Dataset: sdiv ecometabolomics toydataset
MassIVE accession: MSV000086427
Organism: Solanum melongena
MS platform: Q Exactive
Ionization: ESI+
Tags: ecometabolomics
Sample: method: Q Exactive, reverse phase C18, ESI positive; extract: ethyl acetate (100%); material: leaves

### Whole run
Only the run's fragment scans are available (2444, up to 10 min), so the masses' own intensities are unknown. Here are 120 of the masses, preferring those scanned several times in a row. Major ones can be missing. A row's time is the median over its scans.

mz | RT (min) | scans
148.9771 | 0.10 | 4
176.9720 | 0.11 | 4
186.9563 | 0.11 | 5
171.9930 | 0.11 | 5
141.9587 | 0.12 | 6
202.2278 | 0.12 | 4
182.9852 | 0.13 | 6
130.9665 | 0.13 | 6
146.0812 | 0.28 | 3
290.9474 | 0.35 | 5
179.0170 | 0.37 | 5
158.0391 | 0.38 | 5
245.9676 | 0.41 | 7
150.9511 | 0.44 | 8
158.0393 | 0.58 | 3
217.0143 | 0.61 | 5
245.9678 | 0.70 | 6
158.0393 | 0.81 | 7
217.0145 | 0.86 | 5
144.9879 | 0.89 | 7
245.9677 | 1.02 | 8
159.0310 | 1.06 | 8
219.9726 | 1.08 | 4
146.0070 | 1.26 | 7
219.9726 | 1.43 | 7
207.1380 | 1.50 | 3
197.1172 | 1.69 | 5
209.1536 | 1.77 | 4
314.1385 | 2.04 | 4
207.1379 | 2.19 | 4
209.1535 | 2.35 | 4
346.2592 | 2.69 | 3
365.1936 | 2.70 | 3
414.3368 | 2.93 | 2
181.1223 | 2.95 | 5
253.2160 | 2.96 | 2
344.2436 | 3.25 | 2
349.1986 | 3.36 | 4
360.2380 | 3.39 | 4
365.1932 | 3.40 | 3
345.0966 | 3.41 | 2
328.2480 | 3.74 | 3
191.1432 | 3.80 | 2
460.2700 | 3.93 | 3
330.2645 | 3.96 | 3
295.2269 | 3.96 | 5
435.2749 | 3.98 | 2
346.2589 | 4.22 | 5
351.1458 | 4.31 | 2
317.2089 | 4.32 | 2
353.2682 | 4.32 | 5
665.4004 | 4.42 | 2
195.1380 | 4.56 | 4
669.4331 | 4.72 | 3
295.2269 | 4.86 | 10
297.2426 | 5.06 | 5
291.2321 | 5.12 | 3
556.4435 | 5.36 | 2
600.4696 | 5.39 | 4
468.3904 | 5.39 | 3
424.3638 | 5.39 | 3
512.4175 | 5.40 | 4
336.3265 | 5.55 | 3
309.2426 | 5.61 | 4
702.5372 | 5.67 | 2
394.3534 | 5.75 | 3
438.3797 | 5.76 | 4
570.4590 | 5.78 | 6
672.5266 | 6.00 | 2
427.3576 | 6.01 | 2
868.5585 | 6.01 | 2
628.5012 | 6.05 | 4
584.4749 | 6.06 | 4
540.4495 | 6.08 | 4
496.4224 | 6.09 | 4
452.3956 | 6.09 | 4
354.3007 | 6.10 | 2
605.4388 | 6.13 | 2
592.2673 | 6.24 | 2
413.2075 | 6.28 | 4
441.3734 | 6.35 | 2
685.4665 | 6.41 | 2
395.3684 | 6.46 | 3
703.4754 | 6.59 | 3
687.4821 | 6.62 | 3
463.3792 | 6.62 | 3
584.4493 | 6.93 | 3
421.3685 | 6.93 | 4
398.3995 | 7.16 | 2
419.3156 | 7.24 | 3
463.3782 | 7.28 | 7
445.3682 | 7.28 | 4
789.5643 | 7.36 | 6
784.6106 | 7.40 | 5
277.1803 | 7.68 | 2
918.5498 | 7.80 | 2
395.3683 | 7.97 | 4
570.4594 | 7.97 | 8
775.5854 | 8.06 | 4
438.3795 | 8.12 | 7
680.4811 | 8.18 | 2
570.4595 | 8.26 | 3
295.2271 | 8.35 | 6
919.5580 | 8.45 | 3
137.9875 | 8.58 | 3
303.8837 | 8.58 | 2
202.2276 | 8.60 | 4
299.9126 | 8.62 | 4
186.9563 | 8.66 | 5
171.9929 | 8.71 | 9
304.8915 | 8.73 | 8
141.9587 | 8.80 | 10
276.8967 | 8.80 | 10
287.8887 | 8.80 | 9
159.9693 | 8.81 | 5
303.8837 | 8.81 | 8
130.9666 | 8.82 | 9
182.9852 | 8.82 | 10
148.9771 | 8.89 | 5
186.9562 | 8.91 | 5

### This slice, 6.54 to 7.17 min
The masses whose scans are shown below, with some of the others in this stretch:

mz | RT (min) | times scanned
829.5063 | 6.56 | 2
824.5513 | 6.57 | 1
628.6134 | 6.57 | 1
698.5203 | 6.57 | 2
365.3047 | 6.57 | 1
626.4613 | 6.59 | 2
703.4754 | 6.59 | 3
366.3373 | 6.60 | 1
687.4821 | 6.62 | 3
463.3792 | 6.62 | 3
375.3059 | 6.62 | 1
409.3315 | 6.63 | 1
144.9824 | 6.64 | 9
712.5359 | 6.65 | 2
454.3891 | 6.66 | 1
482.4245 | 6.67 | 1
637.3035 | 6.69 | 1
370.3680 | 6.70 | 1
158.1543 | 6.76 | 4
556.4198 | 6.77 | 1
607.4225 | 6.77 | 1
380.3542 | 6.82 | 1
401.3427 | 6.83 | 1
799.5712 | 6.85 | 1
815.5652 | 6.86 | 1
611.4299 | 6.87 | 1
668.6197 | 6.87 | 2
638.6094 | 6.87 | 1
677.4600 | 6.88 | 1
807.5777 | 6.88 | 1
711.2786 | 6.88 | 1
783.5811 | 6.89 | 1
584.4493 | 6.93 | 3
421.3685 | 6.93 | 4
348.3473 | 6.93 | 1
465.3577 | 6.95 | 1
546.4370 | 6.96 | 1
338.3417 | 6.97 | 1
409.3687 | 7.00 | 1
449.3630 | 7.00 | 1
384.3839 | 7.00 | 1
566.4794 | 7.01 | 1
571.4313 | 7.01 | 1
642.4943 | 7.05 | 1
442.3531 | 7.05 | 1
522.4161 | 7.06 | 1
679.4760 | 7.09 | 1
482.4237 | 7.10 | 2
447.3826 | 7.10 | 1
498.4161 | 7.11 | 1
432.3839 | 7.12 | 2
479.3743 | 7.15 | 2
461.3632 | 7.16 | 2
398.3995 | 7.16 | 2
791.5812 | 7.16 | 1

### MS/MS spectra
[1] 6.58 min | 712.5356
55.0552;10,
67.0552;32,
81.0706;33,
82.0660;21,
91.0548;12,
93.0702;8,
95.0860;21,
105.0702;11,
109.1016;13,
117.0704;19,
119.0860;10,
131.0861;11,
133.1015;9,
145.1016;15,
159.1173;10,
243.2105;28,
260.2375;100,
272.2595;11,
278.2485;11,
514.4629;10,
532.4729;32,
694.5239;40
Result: Tentatively the lipid HexCer 34:3;O3 (C40H73NO9, [M+H]+). (p = 0.60).
Assigned peaks:
  55.0552 C4H7+
  67.0552 C5H7+
  81.0706 C6H9+
  82.0660 C5H8N+
  91.0548 C7H7+
  93.0702 C7H9+
  95.0860 C7H11+
  105.0702 C8H9+
  109.1016 C8H13+
  117.0704 C9H9+
  119.0860 C9H11+
  131.0861 C10H11+
  133.1015 C10H13+
  145.1016 C11H13+
  159.1173 C12H15+
  260.2375 C18H30N+
  272.2595 C16H34NO2+
  278.2485 C18H32NO+
  514.4629 C34H60NO2+
  532.4729 C34H62NO3+

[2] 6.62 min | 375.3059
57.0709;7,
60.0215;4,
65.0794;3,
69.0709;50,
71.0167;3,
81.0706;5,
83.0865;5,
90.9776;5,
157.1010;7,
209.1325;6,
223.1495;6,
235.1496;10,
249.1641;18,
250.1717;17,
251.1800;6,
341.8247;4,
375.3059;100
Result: Composition C28H39+; not identified further. (p = 1.00).
Assigned peaks:
  57.0709 C4H9+
  69.0709 C5H9+
  81.0706 C6H9+
  83.0865 C6H11+
  157.1010 C12H13+
  209.1325 C16H17+
  223.1495 C17H19+
  235.1496 C18H19+
  249.1641 C19H21+
  250.1717 C19H22+•
  251.1800 C19H23+
  375.3059 precursor

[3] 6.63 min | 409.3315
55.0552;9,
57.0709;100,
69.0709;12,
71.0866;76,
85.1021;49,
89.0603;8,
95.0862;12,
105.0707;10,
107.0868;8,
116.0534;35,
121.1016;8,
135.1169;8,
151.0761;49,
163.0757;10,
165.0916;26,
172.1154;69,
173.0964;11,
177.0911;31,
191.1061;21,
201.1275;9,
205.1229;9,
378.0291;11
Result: Tentative composition C25H45O4+. The call may need more than this one scan. (p = 0.61).
Assigned peaks:
  55.0552 C4H7+
  57.0709 C4H9+
  69.0709 C5H9+
  71.0866 C5H11+
  85.1021 C6H13+
  95.0862 C7H11+
  105.0707 C8H9+
  107.0868 C8H11+
  121.1016 C9H13+
  135.1169 C10H15+
  151.0761 C9H11O2+
  163.0757 C10H11O2+
  165.0916 C10H13O2+
  173.0964 C12H13O+
  177.0911 C11H13O2+
  201.1275 C14H17O+
  205.1229 C13H17O2+

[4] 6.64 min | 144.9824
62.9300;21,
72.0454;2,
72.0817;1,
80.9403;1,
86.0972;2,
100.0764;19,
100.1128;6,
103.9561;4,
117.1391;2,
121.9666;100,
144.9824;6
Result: Reads as inorganic or metal-containing ion. A better scan would help confirm this. (p = 0.78)

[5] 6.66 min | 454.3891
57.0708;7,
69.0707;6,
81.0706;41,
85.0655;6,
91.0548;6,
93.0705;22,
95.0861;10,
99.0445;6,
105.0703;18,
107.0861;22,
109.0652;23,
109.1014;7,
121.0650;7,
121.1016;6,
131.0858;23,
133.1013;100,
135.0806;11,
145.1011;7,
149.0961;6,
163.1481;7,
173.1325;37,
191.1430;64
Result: Tentative composition C27H52NO4+. The call may need more than this one scan. (p = 0.62).
Assigned peaks:
  57.0708 C4H9+
  69.0707 C5H9+
  81.0706 C6H9+
  85.0655 C5H9O+
  91.0548 C7H7+
  93.0705 C7H9+
  95.0861 C7H11+
  99.0445 C5H7O2+
  105.0703 C8H9+
  107.0861 C8H11+
  109.0652 C7H9O+
  109.1014 C8H13+
  121.0650 C8H9O+
  121.1016 C9H13+
  131.0858 C10H11+
  133.1013 C10H13+
  135.0806 C9H11O+
  145.1011 C11H13+
  149.0961 C10H13O+
  163.1481 C12H19+
  173.1325 C13H17+
  191.1430 C13H19O+

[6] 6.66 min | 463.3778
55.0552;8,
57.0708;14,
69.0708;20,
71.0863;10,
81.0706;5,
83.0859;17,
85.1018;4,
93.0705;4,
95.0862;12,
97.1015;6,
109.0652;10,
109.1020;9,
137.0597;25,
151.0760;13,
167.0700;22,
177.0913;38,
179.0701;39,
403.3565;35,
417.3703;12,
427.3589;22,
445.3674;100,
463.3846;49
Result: C29H51O4+; most likely C29H50O4 as [M+H]+. No structure assigned. (p = 0.83).
Assigned peaks:
  55.0552 C4H7+
  57.0708 C4H9+
  69.0708 C5H9+
  71.0863 C5H11+
  81.0706 C6H9+
  83.0859 C6H11+
  85.1018 C6H13+
  93.0705 C7H9+
  95.0862 C7H11+
  97.1015 C7H13+
  109.0652 C7H9O+
  109.1020 C8H13+
  137.0597 C8H9O2+
  151.0760 C9H11O2+
  167.0700 C9H11O3+
  177.0913 C11H13O2+
  179.0701 C10H11O3+
  427.3589 C29H47O2+ (2 H2O lost)
  445.3674 C29H49O3+ (H2O lost)
  463.3846 precursor
Ranked candidates for C29H50O4 [M+H]+:
  9% Alpha-Tocospiro A, CC(=O)C1(O)C(C)=C(C)C(=O)C12CCC(C)(CCCC(C)CCCC(C)CCCC(C)C)O2
  5% CC1=C(C)C(=O)C2(CCC(C)(O)CCCC(C)CCCC(C)CCCC(C)C)OC2(C)C1=O
  4% CC(=O)C12OC(C)(CCCC(C)CCCC(C)CCCC(C)C)CCC1(O)C(=O)C(C)=C2C
  4% CC1=C(CCC(C)(O)CCCC(C)CCCC(C)CCCC(C)C)C(=O)C2(C)OC2(C)C1=O
  78% not listed

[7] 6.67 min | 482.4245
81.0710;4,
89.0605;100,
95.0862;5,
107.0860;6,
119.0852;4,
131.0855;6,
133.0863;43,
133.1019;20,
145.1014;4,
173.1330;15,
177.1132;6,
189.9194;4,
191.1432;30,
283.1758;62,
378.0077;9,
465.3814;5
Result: Low-mass fragments fit 173.1330 C13H17+, 133.1019 C10H13+, 133.0863 C6H13O3+, 131.0855 C10H11+, 107.0860 C8H11+, 89.0605 C4H9O2+. Often a marker: 133.0863 (polyethylene glycol unit), 89.0605 (polyethylene glycol unit); isomers are possible.

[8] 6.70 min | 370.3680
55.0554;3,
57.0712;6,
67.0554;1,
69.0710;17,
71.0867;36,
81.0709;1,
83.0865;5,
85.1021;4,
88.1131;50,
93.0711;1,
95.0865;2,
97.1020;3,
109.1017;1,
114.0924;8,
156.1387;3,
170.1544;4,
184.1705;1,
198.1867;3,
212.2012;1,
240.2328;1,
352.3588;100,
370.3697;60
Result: Tentative composition C23H48NO2+. (p = 0.80).
Assigned peaks:
  69.0710 C5H9+
  71.0867 C5H11+
  83.0865 C6H11+
  88.1131 C5H14N+
  114.0924 C6H12NO+
  170.1544 C10H20NO+
  352.3588 C23H46NO+ (H2O lost)
  370.3697 precursor

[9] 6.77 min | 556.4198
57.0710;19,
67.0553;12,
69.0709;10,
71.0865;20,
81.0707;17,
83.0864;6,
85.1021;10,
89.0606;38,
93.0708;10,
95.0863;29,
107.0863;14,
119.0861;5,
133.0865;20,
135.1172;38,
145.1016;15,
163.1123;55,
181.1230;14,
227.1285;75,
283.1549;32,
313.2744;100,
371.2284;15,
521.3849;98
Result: C31H58NO7+; most likely C31H54O7 as [M+NH4]+. No structure assigned. (p = 0.97). Likely class: Glycerolipids.
Assigned peaks:
  57.0710 C4H9+
  67.0553 C5H7+
  69.0709 C5H9+
  71.0865 C5H11+
  81.0707 C6H9+
  83.0864 C6H11+
  85.1021 C6H13+
  93.0708 C7H9+
  95.0863 C7H11+
  107.0863 C8H11+
  119.0861 C9H11+
  135.1172 C10H15+
  145.1016 C11H13+
  163.1123 C11H15O+
  181.1230 C11H17O2+
  227.1285 C12H19O4+
  283.1549 C15H23O5+
  313.2744 C19H37O3+
  521.3849 C31H53O6+ (H2O + NH3 lost)

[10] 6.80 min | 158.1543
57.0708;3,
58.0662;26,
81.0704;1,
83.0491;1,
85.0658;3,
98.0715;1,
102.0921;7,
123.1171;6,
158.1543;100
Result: [M+H]+ of C9H19NO, probably 2,2,6,6-Tetramethyl-4-piperidinol, CC1(C)CC(O)CC(C)(C)N1. (p = 0.77).
Assigned peaks:
  57.0708 C4H9+
  58.0662 C3H8N+
  85.0658 C5H9O+ (C4H11N lost)
  102.0921 C5H12NO+ (C4H8 lost)
  123.1171 C9H15+ (H2O + NH3 lost)
  158.1543 precursor
Ranked candidates for C9H19NO [M+H]+:
  77% 2,2,6,6-Tetramethyl-4-piperidinol, CC1(C)CC(O)CC(C)(C)N1
  23% not listed

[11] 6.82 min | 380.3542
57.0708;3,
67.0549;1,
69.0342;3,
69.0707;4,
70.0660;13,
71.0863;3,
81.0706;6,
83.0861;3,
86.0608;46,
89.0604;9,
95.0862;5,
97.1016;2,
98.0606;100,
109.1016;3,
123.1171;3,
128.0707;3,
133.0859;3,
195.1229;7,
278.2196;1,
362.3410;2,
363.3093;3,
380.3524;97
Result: Composition C24H46NO2+; not identified further. (p = 0.99). Likely class: Pyrrolidines.
Assigned peaks:
  69.0707 C5H9+
  70.0660 C4H8N+
  81.0706 C6H9+
  86.0608 C4H8NO+
  95.0862 C7H11+
  98.0606 C5H8NO+
  380.3524 precursor

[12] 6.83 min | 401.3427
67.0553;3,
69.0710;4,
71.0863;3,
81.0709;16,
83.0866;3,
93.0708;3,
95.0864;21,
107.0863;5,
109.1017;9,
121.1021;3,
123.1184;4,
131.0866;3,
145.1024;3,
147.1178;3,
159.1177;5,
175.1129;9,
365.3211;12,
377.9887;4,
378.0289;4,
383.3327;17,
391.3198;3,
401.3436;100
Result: Composition C27H45O2+; not identified further. (p = 1.00). Likely class: Steroids and steroid derivatives.
Assigned peaks:
  67.0553 C5H7+
  69.0710 C5H9+
  71.0863 C5H11+
  81.0709 C6H9+
  83.0866 C6H11+
  93.0708 C7H9+
  95.0864 C7H11+
  107.0863 C8H11+
  109.1017 C8H13+
  121.1021 C9H13+
  131.0866 C10H11+
  145.1024 C11H13+
  147.1178 C11H15+
  159.1177 C12H15+
  175.1129 C12H15O+
  365.3211 C27H41+ (2 H2O lost)
  383.3327 C27H43O+ (H2O lost)
  401.3436 precursor

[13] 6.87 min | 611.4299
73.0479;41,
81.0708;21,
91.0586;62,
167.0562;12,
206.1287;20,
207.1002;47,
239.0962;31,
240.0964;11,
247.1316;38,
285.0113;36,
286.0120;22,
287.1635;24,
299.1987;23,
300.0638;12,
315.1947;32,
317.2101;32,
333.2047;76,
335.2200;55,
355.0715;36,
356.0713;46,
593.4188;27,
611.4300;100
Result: Tentative composition C36H60NaO6+. A better scan would help confirm this. (p = 0.74).
Assigned peaks:
  81.0708 C6H9+
  167.0562 C5H11O6+
  207.1002 C10H16NaO3+
  247.1316 C13H20NaO3+
  287.1635 C16H24NaO3+
  299.1987 C18H28NaO2+
  315.1947 C18H28NaO3+
  317.2101 C18H30NaO3+
  333.2047 C18H30NaO4+
  335.2200 C18H32NaO4+
  593.4188 C36H58NaO5+ (H2O lost)
  611.4300 precursor

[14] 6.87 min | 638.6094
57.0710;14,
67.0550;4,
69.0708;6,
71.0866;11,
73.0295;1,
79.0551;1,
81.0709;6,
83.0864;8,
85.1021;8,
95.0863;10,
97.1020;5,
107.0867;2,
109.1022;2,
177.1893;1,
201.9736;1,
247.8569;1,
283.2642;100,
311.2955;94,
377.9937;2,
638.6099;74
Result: Composition C40H80NO4+; not identified further. (p = 0.95).
Assigned peaks:
  57.0710 C4H9+
  67.0550 C5H7+
  69.0708 C5H9+
  71.0866 C5H11+
  81.0709 C6H9+
  83.0864 C6H11+
  85.1021 C6H13+
  95.0863 C7H11+
  97.1020 C7H13+
  283.2642 C18H35O2+
  311.2955 C20H39O2+
  638.6099 precursor

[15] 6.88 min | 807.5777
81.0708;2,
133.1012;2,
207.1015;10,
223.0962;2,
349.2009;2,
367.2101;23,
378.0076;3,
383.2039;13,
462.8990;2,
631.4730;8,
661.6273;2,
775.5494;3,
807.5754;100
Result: Low-mass fragments fit 133.1012 C10H13+, 81.0708 C6H9+.

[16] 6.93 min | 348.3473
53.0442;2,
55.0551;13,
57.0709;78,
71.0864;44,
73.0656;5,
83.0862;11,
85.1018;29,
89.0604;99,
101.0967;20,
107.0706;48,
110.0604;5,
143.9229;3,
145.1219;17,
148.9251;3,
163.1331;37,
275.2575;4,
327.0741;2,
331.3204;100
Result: C20H46NO3+; most likely C20H42O3 as [M+NH4]+. No structure assigned. (p = 0.98). Likely class: Organooxygen compounds.
Assigned peaks:
  55.0551 C4H7+
  57.0709 C4H9+
  71.0864 C5H11+
  73.0656 C4H9O+
  83.0862 C6H11+
  85.1018 C6H13+
  101.0967 C6H13O+
  107.0706 C4H11O3+
  145.1219 C8H17O2+
  163.1331 C8H19O3+
Ranked candidates for C20H42O3 [M+NH4]+:
  44% 1-[2-(2-butoxyethoxy)ethoxy]dodecane, CCCCCCCCCCCCOCCOCCOCCCC
  56% not listed

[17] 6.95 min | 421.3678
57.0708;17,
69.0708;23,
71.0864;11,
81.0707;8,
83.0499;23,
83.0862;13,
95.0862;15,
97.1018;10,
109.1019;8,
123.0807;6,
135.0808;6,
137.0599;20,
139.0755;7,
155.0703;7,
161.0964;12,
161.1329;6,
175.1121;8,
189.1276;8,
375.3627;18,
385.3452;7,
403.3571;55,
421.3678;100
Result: Composition C27H49O3+; not identified further. (p = 0.99).
Assigned peaks:
  57.0708 C4H9+
  69.0708 C5H9+
  71.0864 C5H11+
  81.0707 C6H9+
  83.0499 C5H7O+
  83.0862 C6H11+
  95.0862 C7H11+
  97.1018 C7H13+
  109.1019 C8H13+
  123.0807 C8H11O+
  135.0808 C9H11O+
  137.0599 C8H9O2+
  139.0755 C8H11O2+
  155.0703 C8H11O3+
  161.0964 C11H13O+
  161.1329 C12H17+
  175.1121 C12H15O+
  189.1276 C13H17O+
  375.3627 C26H47O+ (CH2O2 lost)
  403.3571 C27H47O2+ (H2O lost)
  421.3678 precursor

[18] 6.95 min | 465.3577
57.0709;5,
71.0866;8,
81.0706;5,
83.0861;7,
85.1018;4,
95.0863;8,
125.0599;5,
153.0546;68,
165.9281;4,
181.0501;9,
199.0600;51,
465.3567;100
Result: Tentative composition C28H49O5+. (p = 0.74).
Assigned peaks:
  57.0709 C4H9+
  71.0866 C5H11+
  81.0706 C6H9+
  83.0861 C6H11+
  85.1018 C6H13+
  95.0863 C7H11+
  125.0599 C7H9O2+
  153.0546 C8H9O3+
  181.0501 C9H9O4+
  199.0600 C9H11O5+
  465.3567 precursor

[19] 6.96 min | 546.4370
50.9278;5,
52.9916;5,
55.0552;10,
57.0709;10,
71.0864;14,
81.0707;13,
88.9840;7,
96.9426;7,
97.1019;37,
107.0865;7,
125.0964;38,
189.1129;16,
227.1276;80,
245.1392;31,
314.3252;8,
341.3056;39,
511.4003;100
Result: C30H60NO7+; most likely C30H56O7 as [M+NH4]+. No structure assigned. (p = 0.95). Likely class: Glycerolipids.
Assigned peaks:
  55.0552 C4H7+
  57.0709 C4H9+
  71.0864 C5H11+
  81.0707 C6H9+
  97.1019 C7H13+
  107.0865 C8H11+
  125.0964 C8H13O+
  189.1129 C9H17O4+
  245.1392 C12H21O5+
  341.3056 C21H41O3+
  511.4003 C30H55O6+ (H2O + NH3 lost)

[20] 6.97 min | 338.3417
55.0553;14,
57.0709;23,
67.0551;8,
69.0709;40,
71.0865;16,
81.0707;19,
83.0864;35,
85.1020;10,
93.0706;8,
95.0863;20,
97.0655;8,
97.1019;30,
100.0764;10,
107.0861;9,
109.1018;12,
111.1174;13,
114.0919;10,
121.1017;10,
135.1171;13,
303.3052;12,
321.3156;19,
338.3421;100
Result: C22H44NO+; most likely C22H43NO as [M+H]+. No structure assigned. (p = 0.94). Likely class: Fatty Acyls.
Assigned peaks:
  55.0553 C4H7+
  57.0709 C4H9+
  67.0551 C5H7+
  69.0709 C5H9+
  71.0865 C5H11+
  81.0707 C6H9+
  83.0864 C6H11+
  85.1020 C6H13+
  93.0706 C7H9+
  95.0863 C7H11+
  97.0655 C6H9O+
  97.1019 C7H13+
  100.0764 C5H10NO+
  107.0861 C8H11+
  109.1018 C8H13+
  111.1174 C8H15+
  114.0919 C6H12NO+
  121.1017 C9H13+
  135.1171 C10H15+
  303.3052 C22H39+ (H2O + NH3 lost)
  321.3156 C22H41O+ (NH3 lost)
  338.3421 precursor

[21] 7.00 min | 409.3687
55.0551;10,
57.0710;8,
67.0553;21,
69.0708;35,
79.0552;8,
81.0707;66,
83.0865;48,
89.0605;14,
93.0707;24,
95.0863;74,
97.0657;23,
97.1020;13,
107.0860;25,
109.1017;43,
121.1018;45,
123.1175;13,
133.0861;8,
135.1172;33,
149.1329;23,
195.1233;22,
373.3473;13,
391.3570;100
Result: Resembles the [M+H]+ spectrum of FA 22:1 (m/z 339.3258); the precursor differs by +C4H6O. That gives C26H48O3 ([M+H]+). Treat the relationship as a lead only.
Assigned peaks:
  55.0551 C4H7+
  57.0710 C4H9+
  67.0553 C5H7+
  69.0708 C5H9+
  79.0552 C6H7+
  81.0707 C6H9+
  83.0865 C6H11+
  93.0707 C7H9+
  95.0863 C7H11+
  97.0657 C6H9O+
  97.1020 C7H13+
  107.0860 C8H11+
  109.1017 C8H13+
  121.1018 C9H13+
  123.1175 C9H15+
  135.1172 C10H15+
  149.1329 C11H17+
  373.3473 C26H45O+ (2 H2O lost)
  391.3570 C26H47O2+ (H2O lost)

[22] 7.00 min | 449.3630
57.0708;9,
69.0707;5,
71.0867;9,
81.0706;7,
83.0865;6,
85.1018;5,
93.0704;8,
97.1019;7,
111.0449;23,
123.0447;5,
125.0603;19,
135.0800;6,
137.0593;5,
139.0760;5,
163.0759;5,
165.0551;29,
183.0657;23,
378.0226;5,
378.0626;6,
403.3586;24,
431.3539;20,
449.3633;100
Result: Composition C28H49O4+; not identified further. (p = 0.94).
Assigned peaks:
  57.0708 C4H9+
  69.0707 C5H9+
  71.0867 C5H11+
  81.0706 C6H9+
  83.0865 C6H11+
  85.1018 C6H13+
  93.0704 C7H9+
  97.1019 C7H13+
  111.0449 C6H7O2+
  123.0447 C7H7O2+
  125.0603 C7H9O2+
  135.0800 C9H11O+
  137.0593 C8H9O2+
  139.0760 C8H11O2+
  163.0759 C10H11O2+
  165.0551 C9H9O3+
  183.0657 C9H11O4+
  403.3586 C27H47O2+ (CH2O2 lost)
  431.3539 C28H47O3+ (H2O lost)
  449.3633 precursor

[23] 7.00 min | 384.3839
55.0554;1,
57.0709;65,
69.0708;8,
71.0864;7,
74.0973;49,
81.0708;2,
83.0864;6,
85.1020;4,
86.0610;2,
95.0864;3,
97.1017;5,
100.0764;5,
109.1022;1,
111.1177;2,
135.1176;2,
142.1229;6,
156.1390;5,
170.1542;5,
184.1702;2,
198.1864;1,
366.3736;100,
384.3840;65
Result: C24H50NO2+; most likely C24H49NO2 as [M+H]+. No structure assigned. (p = 0.99). Likely class: Fatty Acyls.
Assigned peaks:
  57.0709 C4H9+
  69.0708 C5H9+
  71.0864 C5H11+
  74.0973 C4H12N+
  83.0864 C6H11+
  85.1020 C6H13+
  97.1017 C7H13+
  100.0764 C5H10NO+
  142.1229 C8H16NO+
  156.1390 C9H18NO+
  170.1542 C10H20NO+
  366.3736 C24H48NO+ (H2O lost)
  384.3840 precursor

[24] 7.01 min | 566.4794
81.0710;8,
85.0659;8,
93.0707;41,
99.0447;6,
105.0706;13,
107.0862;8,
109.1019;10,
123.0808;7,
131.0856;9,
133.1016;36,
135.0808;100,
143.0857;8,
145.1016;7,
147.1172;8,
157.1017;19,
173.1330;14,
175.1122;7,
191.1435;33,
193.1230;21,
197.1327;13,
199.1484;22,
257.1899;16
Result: Tentative composition C34H64NO5+. A better scan would help confirm this. (p = 0.68).
Assigned peaks:
  81.0710 C6H9+
  85.0659 C5H9O+
  93.0707 C7H9+
  99.0447 C5H7O2+
  105.0706 C8H9+
  107.0862 C8H11+
  109.1019 C8H13+
  123.0808 C8H11O+
  131.0856 C10H11+
  133.1016 C10H13+
  135.0808 C9H11O+
  143.0857 C11H11+
  145.1016 C11H13+
  147.1172 C11H15+
  157.1017 C12H13+
  173.1330 C13H17+
  175.1122 C12H15O+
  191.1435 C13H19O+
  193.1230 C12H17O2+
  197.1327 C15H17+
  199.1484 C15H19+
  257.1899 C18H25O+

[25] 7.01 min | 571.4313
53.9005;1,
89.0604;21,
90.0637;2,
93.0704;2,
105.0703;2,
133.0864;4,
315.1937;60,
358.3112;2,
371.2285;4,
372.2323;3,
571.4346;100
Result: Formula candidates: C31H59N2O7+, score 0.50. Low-mass fragments fit 133.0864 C6H13O3+, 89.0604 C4H9O2+. Often a marker: 89.0604 (polyethylene glycol unit); isomers are possible.

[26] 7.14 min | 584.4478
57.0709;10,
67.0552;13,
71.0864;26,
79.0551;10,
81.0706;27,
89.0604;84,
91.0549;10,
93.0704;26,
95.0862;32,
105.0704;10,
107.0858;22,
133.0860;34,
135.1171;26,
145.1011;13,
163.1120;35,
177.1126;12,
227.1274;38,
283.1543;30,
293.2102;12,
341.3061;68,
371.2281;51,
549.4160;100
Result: Low-mass fragments fit 145.1011 C11H13+, 135.1171 C10H15+, 107.0858 C8H11+, 105.0704 C8H9+, 95.0862 C7H11+, 93.0704 C7H9+, 91.0549 C7H7+, 89.0604 C4H9O2+, 81.0706 C6H9+, 79.0551 C6H7+, 71.0864 C5H11+. Often a marker: 89.0604 (polyethylene glycol unit); isomers are possible.

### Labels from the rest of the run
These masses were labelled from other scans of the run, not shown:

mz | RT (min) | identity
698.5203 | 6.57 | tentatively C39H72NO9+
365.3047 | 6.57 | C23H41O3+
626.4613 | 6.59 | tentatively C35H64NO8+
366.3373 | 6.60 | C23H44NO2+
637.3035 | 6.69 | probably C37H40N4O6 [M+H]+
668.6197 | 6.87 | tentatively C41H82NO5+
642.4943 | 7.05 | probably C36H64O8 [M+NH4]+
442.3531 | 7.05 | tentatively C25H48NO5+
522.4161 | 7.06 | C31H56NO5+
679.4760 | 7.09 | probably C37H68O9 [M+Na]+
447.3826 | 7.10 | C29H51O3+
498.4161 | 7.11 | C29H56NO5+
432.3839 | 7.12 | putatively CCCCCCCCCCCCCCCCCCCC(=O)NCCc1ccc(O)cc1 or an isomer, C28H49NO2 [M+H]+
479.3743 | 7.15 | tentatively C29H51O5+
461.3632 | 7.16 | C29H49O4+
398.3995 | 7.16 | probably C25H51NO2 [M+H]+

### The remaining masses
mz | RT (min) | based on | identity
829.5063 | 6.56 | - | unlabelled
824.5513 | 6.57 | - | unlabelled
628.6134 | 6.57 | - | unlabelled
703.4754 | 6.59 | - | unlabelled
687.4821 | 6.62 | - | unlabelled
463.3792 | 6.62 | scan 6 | probably C29H50O4 [M+H]+
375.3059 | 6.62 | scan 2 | C28H39+
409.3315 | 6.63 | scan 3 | tentatively C25H45O4+
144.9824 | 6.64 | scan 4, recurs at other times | probably an inorganic or metal-containing ion (perhaps background, or a peak's tail)
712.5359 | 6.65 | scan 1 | tentatively HexCer 34:3;O3, C40H73NO9 [M+H]+
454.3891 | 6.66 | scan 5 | tentatively C27H52NO4+
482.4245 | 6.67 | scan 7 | unlabelled
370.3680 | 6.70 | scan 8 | tentatively C23H48NO2+
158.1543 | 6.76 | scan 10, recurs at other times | likely 2,2,6,6-Tetramethyl-4-piperidinol, C9H19NO [M+H]+, usually a lab contaminant (perhaps background, or a peak's tail)
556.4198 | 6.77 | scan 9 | probably C31H54O7 [M+NH4]+
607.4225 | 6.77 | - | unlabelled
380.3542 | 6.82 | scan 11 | C24H46NO2+
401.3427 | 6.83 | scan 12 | C27H45O2+
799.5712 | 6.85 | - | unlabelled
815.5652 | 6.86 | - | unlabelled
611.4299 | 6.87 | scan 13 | tentatively C36H60NaO6+
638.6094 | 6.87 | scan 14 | C40H80NO4+
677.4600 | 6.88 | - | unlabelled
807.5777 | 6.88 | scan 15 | unlabelled
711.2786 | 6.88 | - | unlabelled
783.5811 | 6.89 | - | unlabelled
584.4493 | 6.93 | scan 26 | unlabelled
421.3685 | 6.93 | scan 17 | C27H49O3+
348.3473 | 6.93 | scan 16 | probably C20H42O3 [M+NH4]+
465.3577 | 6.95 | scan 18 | tentatively C28H49O5+
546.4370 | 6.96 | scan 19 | probably C30H56O7 [M+NH4]+
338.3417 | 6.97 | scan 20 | probably C22H43NO [M+H]+
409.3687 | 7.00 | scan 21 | probably C26H48O3 [M+H]+
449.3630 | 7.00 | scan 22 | C28H49O4+
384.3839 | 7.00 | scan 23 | probably C24H49NO2 [M+H]+
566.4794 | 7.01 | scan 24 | tentatively C34H64NO5+
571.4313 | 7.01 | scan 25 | unlabelled
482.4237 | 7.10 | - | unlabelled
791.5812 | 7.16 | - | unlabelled